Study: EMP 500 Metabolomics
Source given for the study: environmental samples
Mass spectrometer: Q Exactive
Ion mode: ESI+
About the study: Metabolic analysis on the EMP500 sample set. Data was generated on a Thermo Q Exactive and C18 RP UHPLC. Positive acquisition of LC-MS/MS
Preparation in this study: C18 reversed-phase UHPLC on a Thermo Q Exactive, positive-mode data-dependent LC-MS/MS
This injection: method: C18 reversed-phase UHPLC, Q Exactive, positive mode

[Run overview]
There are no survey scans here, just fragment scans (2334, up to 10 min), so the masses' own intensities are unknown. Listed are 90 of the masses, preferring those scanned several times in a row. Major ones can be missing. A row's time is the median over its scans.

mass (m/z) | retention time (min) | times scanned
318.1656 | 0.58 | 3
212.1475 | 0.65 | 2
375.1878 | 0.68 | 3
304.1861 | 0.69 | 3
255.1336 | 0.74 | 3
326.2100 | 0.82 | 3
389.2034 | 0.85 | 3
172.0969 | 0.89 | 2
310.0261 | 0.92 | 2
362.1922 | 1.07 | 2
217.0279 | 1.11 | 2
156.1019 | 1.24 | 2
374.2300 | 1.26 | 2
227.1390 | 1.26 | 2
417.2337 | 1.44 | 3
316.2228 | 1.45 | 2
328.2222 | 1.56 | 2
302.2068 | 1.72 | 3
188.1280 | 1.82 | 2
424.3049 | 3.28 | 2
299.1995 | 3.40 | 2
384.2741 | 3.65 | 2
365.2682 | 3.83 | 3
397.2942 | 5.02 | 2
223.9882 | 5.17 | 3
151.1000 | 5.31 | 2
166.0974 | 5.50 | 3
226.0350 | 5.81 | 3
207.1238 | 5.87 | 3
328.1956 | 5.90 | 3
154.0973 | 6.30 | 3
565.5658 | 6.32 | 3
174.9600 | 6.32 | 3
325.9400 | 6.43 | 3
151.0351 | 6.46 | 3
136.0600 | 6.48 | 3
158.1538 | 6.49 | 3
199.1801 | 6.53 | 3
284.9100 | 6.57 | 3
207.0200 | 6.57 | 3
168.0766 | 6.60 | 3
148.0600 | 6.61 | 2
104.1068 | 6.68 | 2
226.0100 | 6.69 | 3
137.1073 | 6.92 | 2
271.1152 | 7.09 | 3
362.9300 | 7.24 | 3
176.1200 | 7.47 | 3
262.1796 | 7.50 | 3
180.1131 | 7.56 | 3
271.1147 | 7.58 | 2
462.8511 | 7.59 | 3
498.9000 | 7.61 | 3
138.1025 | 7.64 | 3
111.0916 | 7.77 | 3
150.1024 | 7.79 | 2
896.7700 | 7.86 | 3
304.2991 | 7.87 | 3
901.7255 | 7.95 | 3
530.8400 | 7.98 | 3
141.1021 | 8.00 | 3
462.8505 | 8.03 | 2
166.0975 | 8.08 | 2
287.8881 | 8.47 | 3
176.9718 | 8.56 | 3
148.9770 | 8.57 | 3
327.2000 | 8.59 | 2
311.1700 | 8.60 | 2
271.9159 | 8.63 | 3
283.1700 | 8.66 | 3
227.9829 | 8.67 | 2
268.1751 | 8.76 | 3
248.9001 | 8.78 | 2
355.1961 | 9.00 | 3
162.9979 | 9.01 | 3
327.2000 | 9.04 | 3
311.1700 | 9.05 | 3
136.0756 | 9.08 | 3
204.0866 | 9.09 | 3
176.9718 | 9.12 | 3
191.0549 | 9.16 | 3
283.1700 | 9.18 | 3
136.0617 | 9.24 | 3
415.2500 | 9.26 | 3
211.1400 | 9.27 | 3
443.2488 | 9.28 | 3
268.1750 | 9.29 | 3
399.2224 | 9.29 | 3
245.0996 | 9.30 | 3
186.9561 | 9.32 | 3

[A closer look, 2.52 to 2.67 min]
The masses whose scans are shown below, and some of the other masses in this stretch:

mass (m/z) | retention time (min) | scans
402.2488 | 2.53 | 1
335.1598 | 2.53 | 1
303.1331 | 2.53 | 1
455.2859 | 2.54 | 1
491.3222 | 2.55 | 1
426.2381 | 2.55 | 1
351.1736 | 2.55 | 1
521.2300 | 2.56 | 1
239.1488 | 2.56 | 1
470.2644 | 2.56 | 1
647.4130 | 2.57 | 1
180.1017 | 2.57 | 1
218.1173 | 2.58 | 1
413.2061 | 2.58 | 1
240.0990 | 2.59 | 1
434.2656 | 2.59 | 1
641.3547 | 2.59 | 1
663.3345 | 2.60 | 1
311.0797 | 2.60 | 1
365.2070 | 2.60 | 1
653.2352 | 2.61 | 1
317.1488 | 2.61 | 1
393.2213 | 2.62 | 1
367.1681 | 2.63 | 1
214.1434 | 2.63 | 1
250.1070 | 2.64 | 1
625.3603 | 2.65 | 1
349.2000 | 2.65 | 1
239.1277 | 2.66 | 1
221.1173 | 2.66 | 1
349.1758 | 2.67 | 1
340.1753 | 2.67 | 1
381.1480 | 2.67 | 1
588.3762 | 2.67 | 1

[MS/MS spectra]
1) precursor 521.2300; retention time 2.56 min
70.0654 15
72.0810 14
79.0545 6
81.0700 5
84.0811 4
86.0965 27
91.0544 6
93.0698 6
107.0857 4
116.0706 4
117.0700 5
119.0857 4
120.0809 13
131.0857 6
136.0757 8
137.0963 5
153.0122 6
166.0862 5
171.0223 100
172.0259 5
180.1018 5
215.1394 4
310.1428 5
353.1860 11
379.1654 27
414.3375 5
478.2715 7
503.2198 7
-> Fragments with one fitting formula: 136.0757 C8H10NO+, 131.0857 C10H11+, 120.0809 C8H10N+, 93.0698 C7H9+, 91.0544 C7H7+, 86.0965 C5H12N+, 81.0700 C6H9+, 79.0545 C6H7+, 72.0810 C4H10N+, 70.0654 C4H8N+. Possible markers: 86.0965 (leucine or isoleucine immonium). Ranked ion formulas (unconfirmed): C26H37N2O7S+ 0.20.

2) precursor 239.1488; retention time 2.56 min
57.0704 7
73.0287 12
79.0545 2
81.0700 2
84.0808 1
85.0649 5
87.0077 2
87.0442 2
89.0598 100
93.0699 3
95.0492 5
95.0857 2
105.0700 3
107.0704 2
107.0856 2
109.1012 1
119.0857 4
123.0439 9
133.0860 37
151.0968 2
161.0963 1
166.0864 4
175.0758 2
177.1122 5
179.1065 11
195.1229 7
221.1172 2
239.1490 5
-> Likely pentaethylene glycol, OCCOCCOCCOCCOCCO (C10H22O6, [M+H]+). Confidence 0.76. Likely class: Organooxygen compounds.
Structure candidates for C10H22O6 [M+H]+, most likely first:
  76% pentaethylene glycol, OCCOCCOCCOCCOCCO
  24% none of these
Annotated peaks:
  57.0704 C4H9+
  73.0287 C3H5O2+
  85.0649 C5H9O+
  89.0598 C4H9O2+ (piece *CCOCCO)
  95.0492 C6H7O+
  123.0439 C7H7O2+
  133.0860 C6H13O3+ (piece *CCOCCOCCO)
  177.1122 C8H17O4+ (piece *CCOCCOCCOCCO)
  195.1229 C8H19O5+
  239.1490 C10H23O6+ precursor

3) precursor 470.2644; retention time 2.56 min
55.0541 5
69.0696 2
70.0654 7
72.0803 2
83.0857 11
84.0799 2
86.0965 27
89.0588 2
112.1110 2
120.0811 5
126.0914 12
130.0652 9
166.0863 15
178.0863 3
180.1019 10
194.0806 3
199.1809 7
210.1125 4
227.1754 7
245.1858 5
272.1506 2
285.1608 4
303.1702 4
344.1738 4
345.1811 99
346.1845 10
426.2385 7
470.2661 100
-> Ion formula C26H36N3O5+; adduct and structure open. Possibly formed in the source. Confidence 0.92.
Annotated peaks:
  55.0541 C4H7+
  70.0654 C4H8N+
  83.0857 C6H11+
  86.0965 C5H12N+
  120.0811 C8H10N+
  126.0914 C7H12NO+
  130.0652 C9H8N+
  166.0863 C9H12NO2+
  180.1019 C10H14NO2+
  199.1809 C11H23N2O+
  227.1754 C12H23N2O2+
  245.1858 C12H25N2O3+
  285.1608 C17H21N2O2+
  345.1811 C19H25N2O4+
  426.2385 C24H32N3O4+
  470.2661 C26H36N3O5+ precursor

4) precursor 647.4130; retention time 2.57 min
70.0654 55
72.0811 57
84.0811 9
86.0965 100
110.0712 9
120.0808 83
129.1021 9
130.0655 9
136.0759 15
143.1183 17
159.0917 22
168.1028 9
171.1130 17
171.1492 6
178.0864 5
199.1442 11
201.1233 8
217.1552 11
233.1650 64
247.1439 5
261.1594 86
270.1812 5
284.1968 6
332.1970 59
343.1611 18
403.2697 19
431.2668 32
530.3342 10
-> Fragments with one fitting formula: 168.1028 C9H14NO2+, 159.0917 C10H11N2+, 143.1183 C7H15N2O+, 136.0759 C8H10NO+, 130.0655 C9H8N+, 120.0808 C8H10N+, 110.0712 C5H8N3+, 86.0965 C5H12N+, 84.0811 C5H10N+, 72.0811 C4H10N+, 70.0654 C4H8N+. Possible markers: 159.0917 (tryptophan immonium), 136.0759 (tyrosine immonium), 120.0808 (phenylalanine immonium).

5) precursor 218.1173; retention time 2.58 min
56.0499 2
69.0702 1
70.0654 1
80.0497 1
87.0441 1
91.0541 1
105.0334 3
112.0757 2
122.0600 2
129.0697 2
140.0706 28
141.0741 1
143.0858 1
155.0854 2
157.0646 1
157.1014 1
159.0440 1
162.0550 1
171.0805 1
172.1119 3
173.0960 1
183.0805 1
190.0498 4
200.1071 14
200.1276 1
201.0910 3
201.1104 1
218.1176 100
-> C13H16NO2+; most likely C13H15NO2 as [M+H]+. No structure assigned. Confidence 0.98.
Structure candidates for C13H15NO2 [M+H]+, most likely first:
  35% 3-benzoylazepan-2-one, O=C1NCCCCC1C(=O)c1ccccc1
  4% 3-phenacylpiperidin-2-one, O=C(CC1CCCNC1=O)c1ccccc1 (in silico)
  61% none of these
Annotated peaks:
  56.0499 C3H6N+
  70.0654 C4H8N+
  105.0334 C7H5O+
  112.0757 C6H10NO+
  122.0600 C7H8NO+
  129.0697 C10H9+
  140.0706 C7H10NO2+
  155.0854 C12H11+
  157.0646 C11H9O+
  162.0550 C9H8NO2+
  172.1119 C12H14N+
  173.0960 C12H13O+
  200.1071 C13H14NO+
  201.0910 C13H13O2+
  218.1176 C13H16NO2+ precursor

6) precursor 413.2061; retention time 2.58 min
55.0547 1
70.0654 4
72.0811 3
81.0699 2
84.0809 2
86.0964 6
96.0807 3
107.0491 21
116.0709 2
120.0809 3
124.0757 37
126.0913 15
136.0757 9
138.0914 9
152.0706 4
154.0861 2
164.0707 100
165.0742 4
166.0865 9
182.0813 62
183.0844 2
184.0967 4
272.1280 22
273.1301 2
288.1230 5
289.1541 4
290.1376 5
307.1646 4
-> C23H29N2O5+; most likely C23H28N2O5 as [M+H]+. No structure assigned. Confidence 0.83.
Annotated peaks:
  70.0654 C4H8N+
  86.0964 C5H12N+
  107.0491 C7H7O+
  124.0757 C7H10NO+
  126.0913 C7H12NO+
  136.0757 C8H10NO+
  138.0914 C8H12NO+
  152.0706 C8H10NO2+
  164.0707 C9H10NO2+
  166.0865 C9H12NO2+
  182.0813 C9H12NO3+
  272.1280 C16H18NO3+
  288.1230 C16H18NO4+
  289.1541 C16H21N2O3+
  290.1376 C16H20NO4+

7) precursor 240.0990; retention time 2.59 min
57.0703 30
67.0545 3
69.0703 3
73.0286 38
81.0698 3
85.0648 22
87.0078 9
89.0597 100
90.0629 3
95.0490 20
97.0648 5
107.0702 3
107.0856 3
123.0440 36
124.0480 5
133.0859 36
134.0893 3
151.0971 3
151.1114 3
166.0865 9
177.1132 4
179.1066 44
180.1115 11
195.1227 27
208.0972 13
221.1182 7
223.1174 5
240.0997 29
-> Appears at about the same time as scan 5, and together they fit one molecule, C13H15NO2, as [M+H]+ there and [M+Na]+ here. Going by this scan only: Fragments with one fitting formula: 133.0859 C6H13O3+, 89.0597 C4H9O2+, 87.0078 C3H3O3+, 85.0648 C5H9O+, 73.0286 C3H5O2+, 57.0703 C4H9+. Possible markers: 133.0859 (polyethylene glycol unit), 89.0597 (polyethylene glycol unit). Ranked ion formulas (unconfirmed): C8H19NO5P+ 0.49.

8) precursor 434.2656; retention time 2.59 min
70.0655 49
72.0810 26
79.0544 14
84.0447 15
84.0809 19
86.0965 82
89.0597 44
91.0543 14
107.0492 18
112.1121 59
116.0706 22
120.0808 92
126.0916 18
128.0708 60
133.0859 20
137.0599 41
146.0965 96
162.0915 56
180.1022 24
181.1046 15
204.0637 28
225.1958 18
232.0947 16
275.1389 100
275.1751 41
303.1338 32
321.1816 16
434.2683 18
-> Tentative composition C23H36N3O5+. This scan alone may not settle the call. Confidence 0.86.
Annotated peaks:
  70.0655 C4H8N+
  72.0810 C4H10N+
  79.0544 C6H7+
  84.0447 C4H6NO+
  84.0809 C5H10N+
  86.0965 C5H12N+
  91.0543 C7H7+
  107.0492 C7H7O+
  112.1121 C7H14N+
  116.0706 C5H10NO2+
  120.0808 C8H10N+
  126.0916 C7H12NO+
  128.0708 C6H10NO2+
  137.0599 C8H9O2+
  146.0965 C10H12N+
  162.0915 C10H12NO+
  180.1022 C10H14NO2+
  225.1958 C13H25N2O+
  275.1389 C15H19N2O3+
  275.1751 C16H23N2O2+
  303.1338 C16H19N2O4+
  321.1816 C17H25N2O4+
  434.2683 C23H36N3O5+ precursor

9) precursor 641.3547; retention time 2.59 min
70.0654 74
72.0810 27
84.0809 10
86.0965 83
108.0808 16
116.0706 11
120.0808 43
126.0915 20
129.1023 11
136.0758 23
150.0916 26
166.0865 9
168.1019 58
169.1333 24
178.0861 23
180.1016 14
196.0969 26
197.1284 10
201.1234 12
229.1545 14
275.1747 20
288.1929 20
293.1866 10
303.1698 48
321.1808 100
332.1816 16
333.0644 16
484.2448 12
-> The ion at 321.1808 would be the monomer if this is a proton-bound dimer. Fragments with one fitting formula: 150.0916 C9H12NO+, 136.0758 C8H10NO+, 129.1023 C6H13N2O+, 126.0915 C7H12NO+, 120.0808 C8H10N+, 116.0706 C5H10NO2+, 108.0808 C7H10N+, 86.0965 C5H12N+, 84.0809 C5H10N+, 72.0810 C4H10N+, 70.0654 C4H8N+. Possible markers: 136.0758 (tyrosine immonium), 120.0808 (phenylalanine immonium), 86.0965 (leucine or isoleucine immonium).

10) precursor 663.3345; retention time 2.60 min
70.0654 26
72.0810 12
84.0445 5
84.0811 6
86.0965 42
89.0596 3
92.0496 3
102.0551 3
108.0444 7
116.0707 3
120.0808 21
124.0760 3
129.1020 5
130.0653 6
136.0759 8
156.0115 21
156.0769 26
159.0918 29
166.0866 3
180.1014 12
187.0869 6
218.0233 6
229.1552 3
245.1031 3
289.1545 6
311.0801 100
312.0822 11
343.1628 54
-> Tentative composition C34H48N4NaO8+. This ion alone may not settle the call. Confidence 0.59.
Annotated peaks:
  70.0654 C4H8N+
  72.0810 C4H10N+
  84.0445 C4H6NO+
  84.0811 C5H10N+
  86.0965 C5H12N+
  108.0444 C6H6NO+
  120.0808 C8H10N+
  129.1020 C6H13N2O+
  130.0653 C9H8N+
  136.0759 C8H10NO+
  156.0769 C6H10N3O2+
  159.0918 C10H11N2+
  180.1014 C10H14NO2+
  187.0869 C11H11N2O+
  289.1545 C16H21N2O3+

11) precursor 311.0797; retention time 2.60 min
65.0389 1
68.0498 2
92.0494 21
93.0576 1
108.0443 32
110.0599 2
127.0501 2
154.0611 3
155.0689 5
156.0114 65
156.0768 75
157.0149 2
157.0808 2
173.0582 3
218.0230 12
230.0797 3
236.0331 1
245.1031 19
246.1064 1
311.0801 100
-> Putatively Sulfadimethoxine (C12H14N4O4S, [M+H]+): COc1cc(NS(=O)(=O)c2ccc(N)cc2)nc(OC)n1 Could also be Sulfadoxine (COc1ncnc(NS(=O)(=O)c2ccc(N)cc2)c1OC).
Annotated peaks:
  65.0389 C5H5+
  92.0494 C6H6N+
  108.0443 C6H6NO+
  110.0599 C6H8NO+
  127.0501 C5H7N2O2+
  154.0611 C6H8N3O2+
  156.0114 C6H6NO2S+
  156.0768 C6H10N3O2+
  218.0230 C6H8N3O4S+
  245.1031 C12H13N4O2+
  311.0801 C12H15N4O4S+ precursor

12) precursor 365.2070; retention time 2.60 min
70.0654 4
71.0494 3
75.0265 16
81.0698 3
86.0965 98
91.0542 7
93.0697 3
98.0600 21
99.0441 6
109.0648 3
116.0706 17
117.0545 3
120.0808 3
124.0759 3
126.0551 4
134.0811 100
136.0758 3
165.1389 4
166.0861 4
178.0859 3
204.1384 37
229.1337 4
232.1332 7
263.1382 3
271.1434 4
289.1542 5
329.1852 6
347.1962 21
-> Formula only (level 4): C19H28N2O5, [M+H]+.
Annotated peaks:
  70.0654 C4H8N+
  86.0965 C5H12N+
  91.0542 C7H7+
  98.0600 C5H8NO+
  99.0441 C5H7O2+
  116.0706 C5H10NO2+
  126.0551 C6H8NO2+
  134.0811 C5H12NO3+
  204.1384 C13H18NO+
  229.1337 C14H17N2O+
  232.1332 C14H18NO2+
  289.1542 C16H21N2O3+
  329.1852 C19H25N2O3+
  347.1962 C19H27N2O4+

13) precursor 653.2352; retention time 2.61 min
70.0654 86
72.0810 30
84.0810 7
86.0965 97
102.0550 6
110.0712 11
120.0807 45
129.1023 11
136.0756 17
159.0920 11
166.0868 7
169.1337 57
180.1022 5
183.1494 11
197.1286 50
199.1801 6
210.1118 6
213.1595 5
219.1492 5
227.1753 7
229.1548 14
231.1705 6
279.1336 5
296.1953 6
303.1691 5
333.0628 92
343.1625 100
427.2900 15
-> Fragments with one fitting formula: 169.1337 C9H17N2O+, 159.0920 C10H11N2+, 129.1023 C6H13N2O+, 120.0807 C8H10N+, 110.0712 C5H8N3+, 102.0550 C4H8NO2+, 86.0965 C5H12N+, 84.0810 C5H10N+, 72.0810 C4H10N+, 70.0654 C4H8N+. Possible markers: 120.0807 (phenylalanine immonium), 86.0965 (leucine or isoleucine immonium), 70.0654 (proline immonium).

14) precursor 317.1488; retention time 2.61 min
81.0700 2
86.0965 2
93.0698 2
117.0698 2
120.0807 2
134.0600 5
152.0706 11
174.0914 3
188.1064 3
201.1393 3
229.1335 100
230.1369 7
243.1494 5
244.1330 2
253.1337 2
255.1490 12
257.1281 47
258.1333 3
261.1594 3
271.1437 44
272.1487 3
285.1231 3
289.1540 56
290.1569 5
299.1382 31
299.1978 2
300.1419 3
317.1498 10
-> C17H21N2O4+; most likely C17H20N2O4 as [M+H]+. No structure assigned. Confidence 0.85. Likely class: Tetrapyrroles and derivatives.
Structure candidates for C17H20N2O4 [M+H]+, most likely first:
  11% CCC1=C(C)C(=O)NC1=Cc1[nH]c(C=O)c(CCC(=O)O)c1C (in silico)
  5% CCC1=C(C)C(=Cc2[nH]c(C=O)c(CCC(=O)O)c2C)NC1=O (in silico)
  84% none of these
Annotated peaks:
  134.0600 C8H8NO+
  152.0706 C8H10NO2+
  229.1335 C14H17N2O+
  243.1494 C15H19N2O+
  255.1490 C16H19N2O+
  257.1281 C15H17N2O2+
  271.1437 C16H19N2O2+
  289.1540 C16H21N2O3+
  299.1382 C17H19N2O3+
  317.1498 C17H21N2O4+ precursor

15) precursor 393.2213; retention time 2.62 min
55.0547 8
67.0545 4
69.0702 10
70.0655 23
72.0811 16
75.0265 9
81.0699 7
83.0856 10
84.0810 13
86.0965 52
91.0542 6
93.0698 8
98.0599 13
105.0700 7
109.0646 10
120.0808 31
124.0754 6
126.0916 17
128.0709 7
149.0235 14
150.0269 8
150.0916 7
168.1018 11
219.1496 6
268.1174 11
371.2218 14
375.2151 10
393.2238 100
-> Fragments with one fitting formula: 150.0916 C9H12NO+, 128.0709 C6H10NO2+, 126.0916 C7H12NO+, 120.0808 C8H10N+, 105.0700 C8H9+, 93.0698 C7H9+, 91.0542 C7H7+, 86.0965 C5H12N+, 84.0810 C5H10N+, 83.0856 C6H11+, 81.0699 C6H9+, 72.0811 C4H10N+, 70.0655 C4H8N+, 69.0702 C5H9+, 67.0545 C5H7+, 55.0547 C4H7+. Possible markers: 120.0808 (phenylalanine immonium), 86.0965 (leucine or isoleucine immonium), 84.0810 (lysine or pipecolate immonium).

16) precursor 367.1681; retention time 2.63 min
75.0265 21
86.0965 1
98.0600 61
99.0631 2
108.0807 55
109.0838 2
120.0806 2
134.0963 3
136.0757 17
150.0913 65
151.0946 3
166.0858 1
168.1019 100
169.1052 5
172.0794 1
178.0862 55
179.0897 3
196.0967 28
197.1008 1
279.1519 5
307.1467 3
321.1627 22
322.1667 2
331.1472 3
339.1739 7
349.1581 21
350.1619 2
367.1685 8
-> Tentative composition C18H27N2O4S+. Confidence 0.60.
Annotated peaks:
  75.0265 C3H7S+
  98.0600 C5H8NO+
  108.0807 C7H10N+
  136.0757 C8H10NO+
  150.0913 C9H12NO+
  168.1019 C9H14NO2+
  178.0862 C10H12NO2+
  196.0967 C10H14NO3+
  279.1519 C15H23N2OS+
  321.1627 C17H25N2O2S+
  339.1739 C17H27N2O3S+
  349.1581 C18H25N2O3S+
  367.1685 C18H27N2O4S+ precursor

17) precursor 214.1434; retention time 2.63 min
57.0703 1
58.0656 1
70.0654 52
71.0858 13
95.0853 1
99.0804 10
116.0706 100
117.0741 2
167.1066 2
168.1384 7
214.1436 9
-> Ion formula C11H20NO3+; adduct and structure open. Confidence 1.00.
Annotated peaks:
  70.0654 C4H8N+
  71.0858 C5H11+
  99.0804 C6H11O+
  116.0706 C5H10NO2+
  168.1384 C10H18NO+
  214.1436 C11H20NO3+ precursor

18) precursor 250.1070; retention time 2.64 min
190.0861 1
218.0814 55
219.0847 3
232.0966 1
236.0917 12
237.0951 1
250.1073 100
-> C13H16NO4+; most likely C13H15NO4 as [M+H]+. No structure assigned. Confidence 0.83.
Annotated peaks:
  218.0814 C12H12NO3+
  236.0917 C12H14NO4+
  250.1073 C13H16NO4+ precursor

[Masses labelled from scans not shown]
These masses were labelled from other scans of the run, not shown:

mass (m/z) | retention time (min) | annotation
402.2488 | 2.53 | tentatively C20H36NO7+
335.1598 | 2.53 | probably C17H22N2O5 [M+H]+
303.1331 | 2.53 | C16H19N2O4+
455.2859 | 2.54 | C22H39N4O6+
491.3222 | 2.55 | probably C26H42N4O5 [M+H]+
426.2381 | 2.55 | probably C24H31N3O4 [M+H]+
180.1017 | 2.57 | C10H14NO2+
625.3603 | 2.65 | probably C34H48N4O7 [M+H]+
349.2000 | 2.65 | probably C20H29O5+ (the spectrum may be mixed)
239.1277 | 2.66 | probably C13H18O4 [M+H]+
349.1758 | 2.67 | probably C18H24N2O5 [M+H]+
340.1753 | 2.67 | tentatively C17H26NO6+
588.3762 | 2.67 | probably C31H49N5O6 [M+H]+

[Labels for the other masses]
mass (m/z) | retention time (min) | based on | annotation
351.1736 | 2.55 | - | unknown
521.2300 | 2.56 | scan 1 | unknown
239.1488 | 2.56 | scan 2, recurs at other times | likely pentaethylene glycol, C10H22O6 [M+H]+, usually a lab contaminant (perhaps background, or a peak's tail)
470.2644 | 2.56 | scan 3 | probably C26H36N3O5+
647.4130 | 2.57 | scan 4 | unknown
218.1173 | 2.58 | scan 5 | probably C13H15NO2 [M+H]+
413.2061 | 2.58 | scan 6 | probably C23H28N2O5 [M+H]+
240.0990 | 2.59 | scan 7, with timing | probably [M+Na]+ of the molecule that gives 218.1173 (C13H15NO2)
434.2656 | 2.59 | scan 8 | tentatively C23H36N3O5+
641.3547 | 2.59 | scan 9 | unknown
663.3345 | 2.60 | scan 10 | tentatively C34H48N4NaO8+
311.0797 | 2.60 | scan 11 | putatively Sulfadimethoxine or an isomer, C12H14N4O4S [M+H]+, often an added standard
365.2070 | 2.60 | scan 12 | probably C19H28N2O5 [M+H]+
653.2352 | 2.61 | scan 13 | unknown
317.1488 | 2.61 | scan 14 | probably C17H20N2O4 [M+H]+
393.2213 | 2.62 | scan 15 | unknown
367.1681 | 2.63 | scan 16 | tentatively C18H27N2O4S+
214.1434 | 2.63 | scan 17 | C11H20NO3+
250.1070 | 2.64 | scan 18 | probably C13H15NO4 [M+H]+
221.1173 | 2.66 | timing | probably [M+H-H2O]+ of the molecule that gives 239.1277 (C13H18O4)
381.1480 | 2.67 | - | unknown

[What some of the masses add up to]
- At 2.58 min, 2 masses probably come from one molecule, C13H15NO2: 218.1173 [M+H]+ and 240.0990 [M+Na]+.
- At 2.66 min, 2 masses probably come from one molecule, C13H18O4: 239.1277 [M+H]+ and 221.1173 [M+H-H2O]+.